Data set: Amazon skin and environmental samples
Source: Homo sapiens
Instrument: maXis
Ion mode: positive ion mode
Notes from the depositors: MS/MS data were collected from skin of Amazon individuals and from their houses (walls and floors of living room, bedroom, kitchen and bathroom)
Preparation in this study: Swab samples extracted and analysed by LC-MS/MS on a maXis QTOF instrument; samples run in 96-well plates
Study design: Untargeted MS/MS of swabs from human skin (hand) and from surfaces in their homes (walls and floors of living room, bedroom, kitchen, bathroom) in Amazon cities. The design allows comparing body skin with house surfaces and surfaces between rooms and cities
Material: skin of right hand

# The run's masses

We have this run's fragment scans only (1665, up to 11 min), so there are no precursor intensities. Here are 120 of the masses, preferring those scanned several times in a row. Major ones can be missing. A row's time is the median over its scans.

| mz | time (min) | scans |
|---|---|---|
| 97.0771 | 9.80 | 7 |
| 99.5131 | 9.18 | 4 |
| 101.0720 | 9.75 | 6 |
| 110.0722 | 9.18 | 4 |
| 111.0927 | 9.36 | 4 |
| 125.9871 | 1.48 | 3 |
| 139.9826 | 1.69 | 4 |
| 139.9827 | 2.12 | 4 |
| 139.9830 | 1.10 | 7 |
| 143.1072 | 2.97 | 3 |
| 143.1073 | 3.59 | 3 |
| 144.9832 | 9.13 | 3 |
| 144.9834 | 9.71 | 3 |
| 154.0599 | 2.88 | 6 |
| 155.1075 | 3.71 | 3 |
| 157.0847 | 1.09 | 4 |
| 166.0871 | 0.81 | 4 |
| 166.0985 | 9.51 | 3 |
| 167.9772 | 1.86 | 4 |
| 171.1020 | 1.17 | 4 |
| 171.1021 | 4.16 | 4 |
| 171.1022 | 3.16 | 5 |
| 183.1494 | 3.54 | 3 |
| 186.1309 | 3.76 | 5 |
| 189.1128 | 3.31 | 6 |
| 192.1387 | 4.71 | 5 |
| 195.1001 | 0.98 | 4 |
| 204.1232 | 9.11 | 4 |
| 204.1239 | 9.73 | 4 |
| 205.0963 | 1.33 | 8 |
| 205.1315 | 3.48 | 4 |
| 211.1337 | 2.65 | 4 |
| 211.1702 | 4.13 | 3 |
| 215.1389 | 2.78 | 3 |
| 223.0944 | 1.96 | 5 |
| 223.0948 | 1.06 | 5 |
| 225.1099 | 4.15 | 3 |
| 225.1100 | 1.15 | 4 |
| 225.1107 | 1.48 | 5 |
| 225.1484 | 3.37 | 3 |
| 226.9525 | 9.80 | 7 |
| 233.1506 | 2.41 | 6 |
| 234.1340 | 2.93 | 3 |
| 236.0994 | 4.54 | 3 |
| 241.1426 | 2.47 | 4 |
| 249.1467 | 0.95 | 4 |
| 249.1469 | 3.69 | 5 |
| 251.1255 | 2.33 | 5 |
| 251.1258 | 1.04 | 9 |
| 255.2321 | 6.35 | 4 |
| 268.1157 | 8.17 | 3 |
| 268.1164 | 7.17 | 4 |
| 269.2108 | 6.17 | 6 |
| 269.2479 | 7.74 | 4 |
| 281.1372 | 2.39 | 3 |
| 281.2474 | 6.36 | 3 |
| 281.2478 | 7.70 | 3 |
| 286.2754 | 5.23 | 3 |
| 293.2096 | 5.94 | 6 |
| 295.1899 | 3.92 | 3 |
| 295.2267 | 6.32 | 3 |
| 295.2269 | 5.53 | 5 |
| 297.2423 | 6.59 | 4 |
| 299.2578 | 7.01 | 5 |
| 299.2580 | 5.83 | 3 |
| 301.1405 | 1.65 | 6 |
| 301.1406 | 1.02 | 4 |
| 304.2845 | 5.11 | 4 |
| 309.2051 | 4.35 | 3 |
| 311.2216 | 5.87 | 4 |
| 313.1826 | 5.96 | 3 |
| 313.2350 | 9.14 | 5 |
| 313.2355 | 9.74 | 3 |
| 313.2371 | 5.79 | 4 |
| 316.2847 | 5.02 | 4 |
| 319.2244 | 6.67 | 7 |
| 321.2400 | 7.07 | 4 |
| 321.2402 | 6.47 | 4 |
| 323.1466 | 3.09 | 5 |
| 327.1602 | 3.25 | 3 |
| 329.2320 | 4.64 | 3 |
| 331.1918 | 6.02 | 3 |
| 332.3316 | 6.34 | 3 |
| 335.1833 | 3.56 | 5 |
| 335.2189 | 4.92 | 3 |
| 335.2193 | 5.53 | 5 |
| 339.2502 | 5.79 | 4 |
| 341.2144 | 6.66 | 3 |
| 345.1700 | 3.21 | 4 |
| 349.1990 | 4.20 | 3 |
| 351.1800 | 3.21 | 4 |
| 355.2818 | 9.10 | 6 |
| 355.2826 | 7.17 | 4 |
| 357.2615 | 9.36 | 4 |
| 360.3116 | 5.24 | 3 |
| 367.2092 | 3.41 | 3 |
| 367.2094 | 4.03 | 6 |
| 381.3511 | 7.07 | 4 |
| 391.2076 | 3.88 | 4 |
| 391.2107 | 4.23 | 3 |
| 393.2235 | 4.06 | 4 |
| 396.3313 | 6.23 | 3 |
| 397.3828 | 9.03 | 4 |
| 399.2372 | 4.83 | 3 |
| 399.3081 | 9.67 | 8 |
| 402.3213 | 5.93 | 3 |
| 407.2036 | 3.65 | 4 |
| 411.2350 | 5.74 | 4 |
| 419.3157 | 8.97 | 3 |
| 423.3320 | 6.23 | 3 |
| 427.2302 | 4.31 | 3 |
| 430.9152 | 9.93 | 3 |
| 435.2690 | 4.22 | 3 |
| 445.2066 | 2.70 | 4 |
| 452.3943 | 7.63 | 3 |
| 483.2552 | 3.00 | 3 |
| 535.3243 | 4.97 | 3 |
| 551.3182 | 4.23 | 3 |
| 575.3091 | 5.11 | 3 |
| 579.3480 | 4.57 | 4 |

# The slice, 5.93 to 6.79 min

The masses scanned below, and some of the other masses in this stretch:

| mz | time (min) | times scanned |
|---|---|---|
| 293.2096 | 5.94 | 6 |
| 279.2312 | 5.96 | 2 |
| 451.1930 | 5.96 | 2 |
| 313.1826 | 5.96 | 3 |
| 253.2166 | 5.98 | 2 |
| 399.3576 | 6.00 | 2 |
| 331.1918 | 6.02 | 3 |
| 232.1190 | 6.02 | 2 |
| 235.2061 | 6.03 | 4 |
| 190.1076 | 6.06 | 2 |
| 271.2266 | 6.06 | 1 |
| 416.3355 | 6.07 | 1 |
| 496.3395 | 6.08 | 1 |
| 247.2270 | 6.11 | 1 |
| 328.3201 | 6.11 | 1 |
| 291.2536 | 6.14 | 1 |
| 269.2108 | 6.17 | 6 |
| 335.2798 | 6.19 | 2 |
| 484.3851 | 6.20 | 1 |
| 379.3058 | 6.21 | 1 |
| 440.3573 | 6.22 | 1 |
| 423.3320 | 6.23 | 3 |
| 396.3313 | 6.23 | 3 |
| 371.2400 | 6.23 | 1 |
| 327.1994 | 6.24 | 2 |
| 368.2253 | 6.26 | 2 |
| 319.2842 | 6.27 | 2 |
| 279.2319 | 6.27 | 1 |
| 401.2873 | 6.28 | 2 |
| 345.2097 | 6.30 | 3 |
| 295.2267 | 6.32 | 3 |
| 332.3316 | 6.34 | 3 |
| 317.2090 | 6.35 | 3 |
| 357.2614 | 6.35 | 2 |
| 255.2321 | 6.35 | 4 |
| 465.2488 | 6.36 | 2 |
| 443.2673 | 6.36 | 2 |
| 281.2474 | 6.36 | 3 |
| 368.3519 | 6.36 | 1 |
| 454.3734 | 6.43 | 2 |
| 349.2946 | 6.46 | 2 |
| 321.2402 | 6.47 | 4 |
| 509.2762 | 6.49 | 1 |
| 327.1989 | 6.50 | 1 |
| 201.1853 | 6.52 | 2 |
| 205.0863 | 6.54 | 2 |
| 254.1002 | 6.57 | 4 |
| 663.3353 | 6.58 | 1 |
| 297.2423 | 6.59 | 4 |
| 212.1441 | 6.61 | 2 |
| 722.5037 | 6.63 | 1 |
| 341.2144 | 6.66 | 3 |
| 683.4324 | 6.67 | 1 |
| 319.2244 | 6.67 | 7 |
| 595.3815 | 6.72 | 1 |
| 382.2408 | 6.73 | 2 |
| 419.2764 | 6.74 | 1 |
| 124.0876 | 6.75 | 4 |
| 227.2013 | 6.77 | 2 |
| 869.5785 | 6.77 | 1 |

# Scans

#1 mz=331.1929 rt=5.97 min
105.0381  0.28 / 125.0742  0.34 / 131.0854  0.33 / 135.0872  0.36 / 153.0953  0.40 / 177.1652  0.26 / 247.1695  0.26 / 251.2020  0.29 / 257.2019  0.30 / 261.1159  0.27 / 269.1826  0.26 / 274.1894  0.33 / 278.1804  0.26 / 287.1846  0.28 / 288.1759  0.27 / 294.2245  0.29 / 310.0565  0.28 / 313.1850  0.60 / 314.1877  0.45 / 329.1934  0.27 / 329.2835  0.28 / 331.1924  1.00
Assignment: Best ion formula, uncertain: C20H27O4+. This scan alone may not settle the call. Some main peaks are unassigned, so the spectrum may be mixed.

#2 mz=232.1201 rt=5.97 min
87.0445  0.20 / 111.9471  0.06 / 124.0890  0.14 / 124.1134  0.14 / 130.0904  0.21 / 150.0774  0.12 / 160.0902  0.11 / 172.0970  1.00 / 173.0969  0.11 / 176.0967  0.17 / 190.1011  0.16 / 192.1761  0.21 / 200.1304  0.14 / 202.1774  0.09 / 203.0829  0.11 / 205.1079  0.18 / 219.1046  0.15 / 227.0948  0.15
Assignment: Precursor loses HCN to 205.1079. Fragments with one fitting formula: 87.0445 C4H7O2+.

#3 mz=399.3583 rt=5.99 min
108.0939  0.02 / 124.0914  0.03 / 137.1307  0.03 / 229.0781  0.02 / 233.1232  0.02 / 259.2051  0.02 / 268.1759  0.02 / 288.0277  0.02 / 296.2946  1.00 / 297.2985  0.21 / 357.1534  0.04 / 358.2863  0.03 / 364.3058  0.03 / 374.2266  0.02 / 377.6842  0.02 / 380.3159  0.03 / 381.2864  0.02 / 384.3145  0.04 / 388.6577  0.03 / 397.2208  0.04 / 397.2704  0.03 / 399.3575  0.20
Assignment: Likely pendecamaine, CCCCCCCCCCCCCCCC(=O)NCCC[N+](C)(C)CC(=O)[O-] or a close isomer (C23H46N2O3, [M+H]+). This scan alone may not settle the call.
Peak assignments: 296.2946 C19H38NO+; 399.3575 precursor

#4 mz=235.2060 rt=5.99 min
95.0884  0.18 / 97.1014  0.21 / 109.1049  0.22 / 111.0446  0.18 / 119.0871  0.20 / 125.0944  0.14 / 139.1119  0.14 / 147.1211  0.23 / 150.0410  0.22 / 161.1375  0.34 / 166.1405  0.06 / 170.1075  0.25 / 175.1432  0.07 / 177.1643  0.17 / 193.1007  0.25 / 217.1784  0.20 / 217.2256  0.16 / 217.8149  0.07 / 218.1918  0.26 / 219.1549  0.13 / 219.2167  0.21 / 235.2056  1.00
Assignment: Best ion formula, uncertain: C16H27O+. This scan alone may not settle the call. Some main peaks are unassigned, so the spectrum may be mixed.

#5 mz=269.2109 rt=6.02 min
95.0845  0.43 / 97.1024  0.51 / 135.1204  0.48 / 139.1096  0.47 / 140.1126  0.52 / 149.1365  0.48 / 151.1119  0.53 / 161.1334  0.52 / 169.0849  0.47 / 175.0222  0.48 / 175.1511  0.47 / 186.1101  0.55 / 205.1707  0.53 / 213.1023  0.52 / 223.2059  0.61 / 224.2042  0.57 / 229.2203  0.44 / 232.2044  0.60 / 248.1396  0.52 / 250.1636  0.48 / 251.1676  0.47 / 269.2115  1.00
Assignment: Composition C16H29O3+; not identified further. Some main peaks are unassigned, so the spectrum may be mixed.

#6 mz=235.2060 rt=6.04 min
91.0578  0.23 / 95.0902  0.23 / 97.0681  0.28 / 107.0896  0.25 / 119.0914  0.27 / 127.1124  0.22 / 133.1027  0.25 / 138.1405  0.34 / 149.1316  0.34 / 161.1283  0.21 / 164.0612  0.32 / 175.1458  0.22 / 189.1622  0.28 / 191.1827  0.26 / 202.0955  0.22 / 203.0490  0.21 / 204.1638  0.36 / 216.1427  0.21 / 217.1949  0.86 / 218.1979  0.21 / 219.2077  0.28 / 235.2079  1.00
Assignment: Precursor loses H2O to 217.1949, CH5N to 204.1638. Fragments with one fitting formula: 127.1124 C8H15O+.

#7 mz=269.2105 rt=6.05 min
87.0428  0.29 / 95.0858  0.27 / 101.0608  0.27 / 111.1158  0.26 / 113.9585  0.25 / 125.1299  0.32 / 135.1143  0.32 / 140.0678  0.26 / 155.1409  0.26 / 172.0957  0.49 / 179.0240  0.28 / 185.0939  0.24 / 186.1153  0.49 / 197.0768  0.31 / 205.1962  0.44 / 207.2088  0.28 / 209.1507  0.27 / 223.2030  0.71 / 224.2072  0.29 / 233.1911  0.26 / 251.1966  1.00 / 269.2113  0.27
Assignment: Composition C16H29O3+; not identified further. This scan alone may not settle the call. Some main peaks are unassigned, so the spectrum may be mixed.

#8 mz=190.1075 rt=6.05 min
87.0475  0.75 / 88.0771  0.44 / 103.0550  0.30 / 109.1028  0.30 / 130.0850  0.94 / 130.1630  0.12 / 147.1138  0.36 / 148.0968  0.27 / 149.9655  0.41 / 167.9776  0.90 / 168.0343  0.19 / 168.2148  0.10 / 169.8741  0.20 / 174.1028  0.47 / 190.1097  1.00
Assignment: Precursor loses C2H2O to 148.0968, C2H4O2 to 130.0850. Fragments with one fitting formula: 148.0968 C6H14NO3+.

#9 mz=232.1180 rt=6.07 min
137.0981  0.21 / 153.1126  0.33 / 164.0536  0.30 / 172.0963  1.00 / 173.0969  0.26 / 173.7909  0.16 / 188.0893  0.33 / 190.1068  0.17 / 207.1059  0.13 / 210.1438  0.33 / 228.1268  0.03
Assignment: Best ion formula, uncertain: C10H18NO5+. This scan alone may not settle the call.

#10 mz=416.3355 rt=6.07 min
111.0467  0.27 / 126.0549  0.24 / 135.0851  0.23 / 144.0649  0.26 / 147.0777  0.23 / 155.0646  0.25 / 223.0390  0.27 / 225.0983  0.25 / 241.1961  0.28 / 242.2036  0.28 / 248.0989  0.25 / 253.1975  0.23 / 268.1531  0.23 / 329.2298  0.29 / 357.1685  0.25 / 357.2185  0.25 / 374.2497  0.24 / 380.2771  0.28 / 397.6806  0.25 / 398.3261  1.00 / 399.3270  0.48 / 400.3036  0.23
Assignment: Precursor loses H2O to 398.3261. Fragments with one fitting formula: 144.0649 C6H10NO3+.

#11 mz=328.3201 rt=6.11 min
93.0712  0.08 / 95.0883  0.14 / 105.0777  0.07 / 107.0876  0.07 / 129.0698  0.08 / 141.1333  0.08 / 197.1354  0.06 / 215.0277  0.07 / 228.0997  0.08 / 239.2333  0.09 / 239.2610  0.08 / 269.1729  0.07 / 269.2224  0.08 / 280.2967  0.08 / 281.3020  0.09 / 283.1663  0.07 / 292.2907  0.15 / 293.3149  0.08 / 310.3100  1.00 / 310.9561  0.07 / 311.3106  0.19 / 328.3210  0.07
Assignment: Best ion formula, uncertain: C20H42NO2+.
Ranked candidates for C20H41NO2 [M+H]+: 0.06 NAE 18:0, CCCCCCCCCCCCCCCCCC(=O)NCCO; 0.04 N,N-Dimethylsphingosine, CCCCCCCCCCCCCC=CC(O)C(CO)N(C)C; 0.90 something else
Peak assignments: 310.3100 C20H40NO+; 328.3210 precursor

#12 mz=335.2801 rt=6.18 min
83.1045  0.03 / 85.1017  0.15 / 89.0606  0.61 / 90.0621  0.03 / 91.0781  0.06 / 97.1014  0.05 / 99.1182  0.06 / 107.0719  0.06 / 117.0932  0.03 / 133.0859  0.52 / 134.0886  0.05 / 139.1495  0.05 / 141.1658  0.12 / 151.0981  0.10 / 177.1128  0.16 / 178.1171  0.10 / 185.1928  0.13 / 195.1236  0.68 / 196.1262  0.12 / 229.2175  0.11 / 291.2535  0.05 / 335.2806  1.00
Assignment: [M+H]+ of C18H38O5; a weak lead is 2-[2-[2-(2-decoxyethoxy)ethoxy]ethoxy]ethanol, CCCCCCCCCCOCCOCCOCCOCCO or something close to it.
Peak assignments: 85.1017 C6H13+; 97.1014 C7H13+; 195.1236 C8H19O5+; 229.2175 C14H29O2+; 291.2535 C16H35O4+; 335.2806 precursor

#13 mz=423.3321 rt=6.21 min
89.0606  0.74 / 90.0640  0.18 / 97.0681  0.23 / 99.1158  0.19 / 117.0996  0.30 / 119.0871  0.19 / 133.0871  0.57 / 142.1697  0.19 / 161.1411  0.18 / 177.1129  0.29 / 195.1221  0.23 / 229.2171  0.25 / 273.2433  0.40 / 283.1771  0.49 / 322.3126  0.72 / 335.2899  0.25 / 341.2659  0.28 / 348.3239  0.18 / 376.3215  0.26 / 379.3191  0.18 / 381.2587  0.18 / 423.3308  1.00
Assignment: Composition C22H47O7+; not identified further. This scan alone may not settle the call.

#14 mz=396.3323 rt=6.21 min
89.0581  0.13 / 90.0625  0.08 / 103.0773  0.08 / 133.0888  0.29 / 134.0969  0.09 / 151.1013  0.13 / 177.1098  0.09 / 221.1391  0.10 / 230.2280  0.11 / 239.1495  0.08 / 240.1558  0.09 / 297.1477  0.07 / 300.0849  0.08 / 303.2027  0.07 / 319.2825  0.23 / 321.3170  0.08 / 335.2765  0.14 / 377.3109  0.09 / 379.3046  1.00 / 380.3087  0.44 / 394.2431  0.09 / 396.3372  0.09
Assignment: Composition C20H46NO6+; not identified further. Class: Organooxygen compounds. This scan alone may not settle the call.
Peak assignments: 239.1495 C10H23O6+; 319.2825 C18H39O4+; 379.3046 C20H43O6+

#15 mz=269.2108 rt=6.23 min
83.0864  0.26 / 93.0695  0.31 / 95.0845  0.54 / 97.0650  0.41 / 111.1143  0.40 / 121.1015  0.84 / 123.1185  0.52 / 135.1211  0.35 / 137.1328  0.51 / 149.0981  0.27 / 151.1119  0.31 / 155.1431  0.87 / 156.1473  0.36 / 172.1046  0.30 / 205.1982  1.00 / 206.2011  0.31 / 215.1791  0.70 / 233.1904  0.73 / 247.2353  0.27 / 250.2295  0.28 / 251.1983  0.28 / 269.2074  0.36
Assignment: Composition C16H29O3+; not identified further. Some main peaks are unassigned, so the spectrum may be mixed.

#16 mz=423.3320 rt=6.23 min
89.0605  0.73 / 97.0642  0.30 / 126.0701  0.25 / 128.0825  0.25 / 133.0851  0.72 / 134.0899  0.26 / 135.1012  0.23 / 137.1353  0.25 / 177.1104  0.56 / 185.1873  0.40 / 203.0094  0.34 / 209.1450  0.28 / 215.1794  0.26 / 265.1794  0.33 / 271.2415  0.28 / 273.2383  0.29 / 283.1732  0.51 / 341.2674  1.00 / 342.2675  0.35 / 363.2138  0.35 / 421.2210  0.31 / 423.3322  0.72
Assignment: Best ion formula, uncertain: C22H47O7+. Some main peaks are unassigned, so the spectrum may be mixed.

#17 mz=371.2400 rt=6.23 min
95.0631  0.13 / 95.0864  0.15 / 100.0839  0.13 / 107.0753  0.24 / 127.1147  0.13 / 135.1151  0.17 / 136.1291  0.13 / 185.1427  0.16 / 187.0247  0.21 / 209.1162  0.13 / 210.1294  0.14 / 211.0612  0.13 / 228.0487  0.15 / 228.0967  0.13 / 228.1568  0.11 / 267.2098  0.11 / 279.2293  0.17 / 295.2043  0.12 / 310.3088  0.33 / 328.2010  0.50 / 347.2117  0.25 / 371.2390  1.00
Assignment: Fragments with one fitting formula: 95.0864 C7H11+.

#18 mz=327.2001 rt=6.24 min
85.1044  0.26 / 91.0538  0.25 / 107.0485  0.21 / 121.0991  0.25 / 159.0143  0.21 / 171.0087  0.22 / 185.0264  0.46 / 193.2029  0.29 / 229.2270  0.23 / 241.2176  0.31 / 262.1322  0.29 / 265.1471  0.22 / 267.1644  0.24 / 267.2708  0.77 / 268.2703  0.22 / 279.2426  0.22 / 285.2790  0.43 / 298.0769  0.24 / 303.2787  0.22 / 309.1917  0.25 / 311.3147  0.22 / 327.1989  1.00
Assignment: Best ion formula, uncertain: C18H31O3S+. This scan alone may not settle the call. Some main peaks are unassigned, so the spectrum may be mixed.

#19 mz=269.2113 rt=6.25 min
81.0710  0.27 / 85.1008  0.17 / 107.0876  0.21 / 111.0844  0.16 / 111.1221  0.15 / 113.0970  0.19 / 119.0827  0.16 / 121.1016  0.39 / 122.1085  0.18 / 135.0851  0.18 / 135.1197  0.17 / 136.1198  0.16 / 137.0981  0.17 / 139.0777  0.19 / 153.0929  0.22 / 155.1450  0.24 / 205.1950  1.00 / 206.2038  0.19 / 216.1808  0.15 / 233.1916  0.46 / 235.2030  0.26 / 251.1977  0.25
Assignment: Composition C16H29O3+; not identified further. Some main peaks are unassigned, so the spectrum may be mixed.

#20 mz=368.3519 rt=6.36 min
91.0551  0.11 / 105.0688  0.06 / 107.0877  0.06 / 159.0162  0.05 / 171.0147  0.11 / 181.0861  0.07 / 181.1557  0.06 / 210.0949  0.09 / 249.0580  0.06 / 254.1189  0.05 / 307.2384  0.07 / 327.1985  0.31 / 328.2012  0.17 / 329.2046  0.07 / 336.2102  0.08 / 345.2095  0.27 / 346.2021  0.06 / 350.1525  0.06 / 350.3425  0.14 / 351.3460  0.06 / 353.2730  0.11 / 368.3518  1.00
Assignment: Best ion formula, uncertain: C23H46NO2+.

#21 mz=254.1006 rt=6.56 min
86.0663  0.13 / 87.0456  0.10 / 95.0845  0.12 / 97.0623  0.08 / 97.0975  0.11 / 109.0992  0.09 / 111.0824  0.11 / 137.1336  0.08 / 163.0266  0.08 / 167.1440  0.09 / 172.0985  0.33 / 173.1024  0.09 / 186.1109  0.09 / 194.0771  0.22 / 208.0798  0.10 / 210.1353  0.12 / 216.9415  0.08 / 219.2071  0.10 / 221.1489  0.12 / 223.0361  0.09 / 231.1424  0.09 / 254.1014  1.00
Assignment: Best ion formula, uncertain: C10H17NNaO5+.

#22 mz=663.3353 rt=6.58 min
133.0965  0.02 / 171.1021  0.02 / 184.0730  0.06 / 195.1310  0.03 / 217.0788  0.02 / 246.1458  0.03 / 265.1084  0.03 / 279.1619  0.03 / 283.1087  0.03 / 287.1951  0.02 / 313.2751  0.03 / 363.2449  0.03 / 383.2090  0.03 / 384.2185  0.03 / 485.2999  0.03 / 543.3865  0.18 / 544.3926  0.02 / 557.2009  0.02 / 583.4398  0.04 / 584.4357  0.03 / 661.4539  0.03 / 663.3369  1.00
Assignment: Fragments with one fitting formula: 171.1021 C9H15O3+, 133.0965 C5H13N2O2+.

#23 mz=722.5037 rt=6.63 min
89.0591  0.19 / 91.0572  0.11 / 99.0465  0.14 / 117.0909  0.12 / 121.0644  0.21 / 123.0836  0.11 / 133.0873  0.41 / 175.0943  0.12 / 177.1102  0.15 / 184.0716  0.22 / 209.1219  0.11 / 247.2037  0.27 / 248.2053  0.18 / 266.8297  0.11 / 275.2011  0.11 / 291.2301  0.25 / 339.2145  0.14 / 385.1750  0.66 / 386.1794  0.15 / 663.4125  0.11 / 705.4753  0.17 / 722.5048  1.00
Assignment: Precursor loses NH3 to 705.4753. Fragments with one fitting formula: 89.0591 C4H9O2+. Often a marker: 89.0591 (polyethylene glycol unit); isomers are possible.

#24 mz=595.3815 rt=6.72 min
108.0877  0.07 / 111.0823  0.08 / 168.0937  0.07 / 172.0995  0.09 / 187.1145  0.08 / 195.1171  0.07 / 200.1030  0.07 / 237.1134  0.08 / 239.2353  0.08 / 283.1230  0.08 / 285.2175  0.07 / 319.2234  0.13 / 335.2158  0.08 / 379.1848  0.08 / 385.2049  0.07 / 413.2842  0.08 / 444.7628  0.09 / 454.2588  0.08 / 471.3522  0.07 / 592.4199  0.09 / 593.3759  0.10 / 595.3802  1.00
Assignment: Best ion formula, uncertain: C31H56NaO9+. This ion alone may not settle the call.

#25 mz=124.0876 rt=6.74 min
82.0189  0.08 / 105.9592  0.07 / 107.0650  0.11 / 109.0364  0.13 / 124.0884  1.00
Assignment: Best ion formula, uncertain: C6H10N3+. This scan alone may not settle the call.

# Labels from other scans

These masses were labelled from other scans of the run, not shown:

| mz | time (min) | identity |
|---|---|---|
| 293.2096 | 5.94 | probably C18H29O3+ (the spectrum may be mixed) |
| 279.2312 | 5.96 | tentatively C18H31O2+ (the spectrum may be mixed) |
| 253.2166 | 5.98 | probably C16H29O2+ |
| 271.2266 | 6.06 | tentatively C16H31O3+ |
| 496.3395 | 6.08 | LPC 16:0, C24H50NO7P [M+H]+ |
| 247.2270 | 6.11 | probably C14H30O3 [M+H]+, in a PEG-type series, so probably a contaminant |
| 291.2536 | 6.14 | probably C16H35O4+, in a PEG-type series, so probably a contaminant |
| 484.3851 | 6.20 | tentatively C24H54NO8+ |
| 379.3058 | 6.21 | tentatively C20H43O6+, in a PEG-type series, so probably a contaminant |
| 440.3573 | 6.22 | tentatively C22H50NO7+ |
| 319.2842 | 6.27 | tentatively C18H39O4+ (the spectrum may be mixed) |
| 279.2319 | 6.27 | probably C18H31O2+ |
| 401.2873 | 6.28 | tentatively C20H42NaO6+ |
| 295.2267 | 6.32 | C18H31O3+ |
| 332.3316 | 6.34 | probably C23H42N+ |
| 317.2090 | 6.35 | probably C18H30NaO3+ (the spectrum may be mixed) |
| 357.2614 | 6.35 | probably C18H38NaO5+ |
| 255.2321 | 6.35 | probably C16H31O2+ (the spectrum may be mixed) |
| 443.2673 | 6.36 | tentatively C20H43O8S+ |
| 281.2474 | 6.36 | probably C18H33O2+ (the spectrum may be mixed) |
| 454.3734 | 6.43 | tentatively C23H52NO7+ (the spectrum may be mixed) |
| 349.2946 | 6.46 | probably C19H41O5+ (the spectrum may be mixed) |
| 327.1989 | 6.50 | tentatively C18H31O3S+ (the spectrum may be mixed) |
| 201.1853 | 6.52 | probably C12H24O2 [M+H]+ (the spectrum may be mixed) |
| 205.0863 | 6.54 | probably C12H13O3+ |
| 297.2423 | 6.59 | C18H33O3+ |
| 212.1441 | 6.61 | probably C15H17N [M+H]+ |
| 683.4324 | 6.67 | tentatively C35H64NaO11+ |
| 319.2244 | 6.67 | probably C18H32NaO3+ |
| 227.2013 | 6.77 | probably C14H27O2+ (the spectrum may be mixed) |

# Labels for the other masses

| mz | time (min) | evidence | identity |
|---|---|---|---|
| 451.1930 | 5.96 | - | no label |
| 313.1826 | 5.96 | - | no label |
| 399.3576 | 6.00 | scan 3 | likely pendecamaine or an isomer, C23H46N2O3 [M+H]+, usually a lab contaminant |
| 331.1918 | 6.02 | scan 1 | tentatively C20H27O4+ (the spectrum may be mixed) |
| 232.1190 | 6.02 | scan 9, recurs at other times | tentatively C10H18NO5+ (perhaps background, or a peak's tail) |
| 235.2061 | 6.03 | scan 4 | tentatively C16H27O+ (the spectrum may be mixed) |
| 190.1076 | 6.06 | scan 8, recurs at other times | no label (perhaps background, or a peak's tail) |
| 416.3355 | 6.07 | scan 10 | no label |
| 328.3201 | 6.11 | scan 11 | tentatively C20H42NO2+ |
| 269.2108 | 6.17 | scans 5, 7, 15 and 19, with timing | probably C16H29O3+ (the spectrum may be mixed), though it may just be [M+Na]+ of the molecule that gives 247.2270 (C14H30O3) |
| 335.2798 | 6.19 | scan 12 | tentatively 2-[2-[2-(2-decoxyethoxy)ethoxy]ethoxy]ethanol or an isomer, C18H38O5 [M+H]+, usually a lab contaminant |
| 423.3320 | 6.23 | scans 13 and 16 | probably C22H47O7+, in a PEG-type series, so probably a contaminant |
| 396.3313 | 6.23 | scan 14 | probably C20H46NO6+ |
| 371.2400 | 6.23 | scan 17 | no label |
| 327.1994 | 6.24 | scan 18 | tentatively C18H31O3S+ (the spectrum may be mixed) |
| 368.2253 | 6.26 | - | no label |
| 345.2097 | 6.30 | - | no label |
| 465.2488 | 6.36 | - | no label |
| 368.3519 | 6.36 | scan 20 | tentatively C23H46NO2+ |
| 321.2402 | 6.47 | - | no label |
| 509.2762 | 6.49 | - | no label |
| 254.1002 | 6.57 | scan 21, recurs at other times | tentatively C10H17NNaO5+ (perhaps background, or a peak's tail) |
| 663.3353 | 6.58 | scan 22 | no label |
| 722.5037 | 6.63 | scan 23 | no label |
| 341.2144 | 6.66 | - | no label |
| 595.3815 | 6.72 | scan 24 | tentatively C31H56NaO9+ |
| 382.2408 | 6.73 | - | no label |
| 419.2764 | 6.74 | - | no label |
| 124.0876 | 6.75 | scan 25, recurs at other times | tentatively C6H10N3+ (perhaps background, or a peak's tail) |
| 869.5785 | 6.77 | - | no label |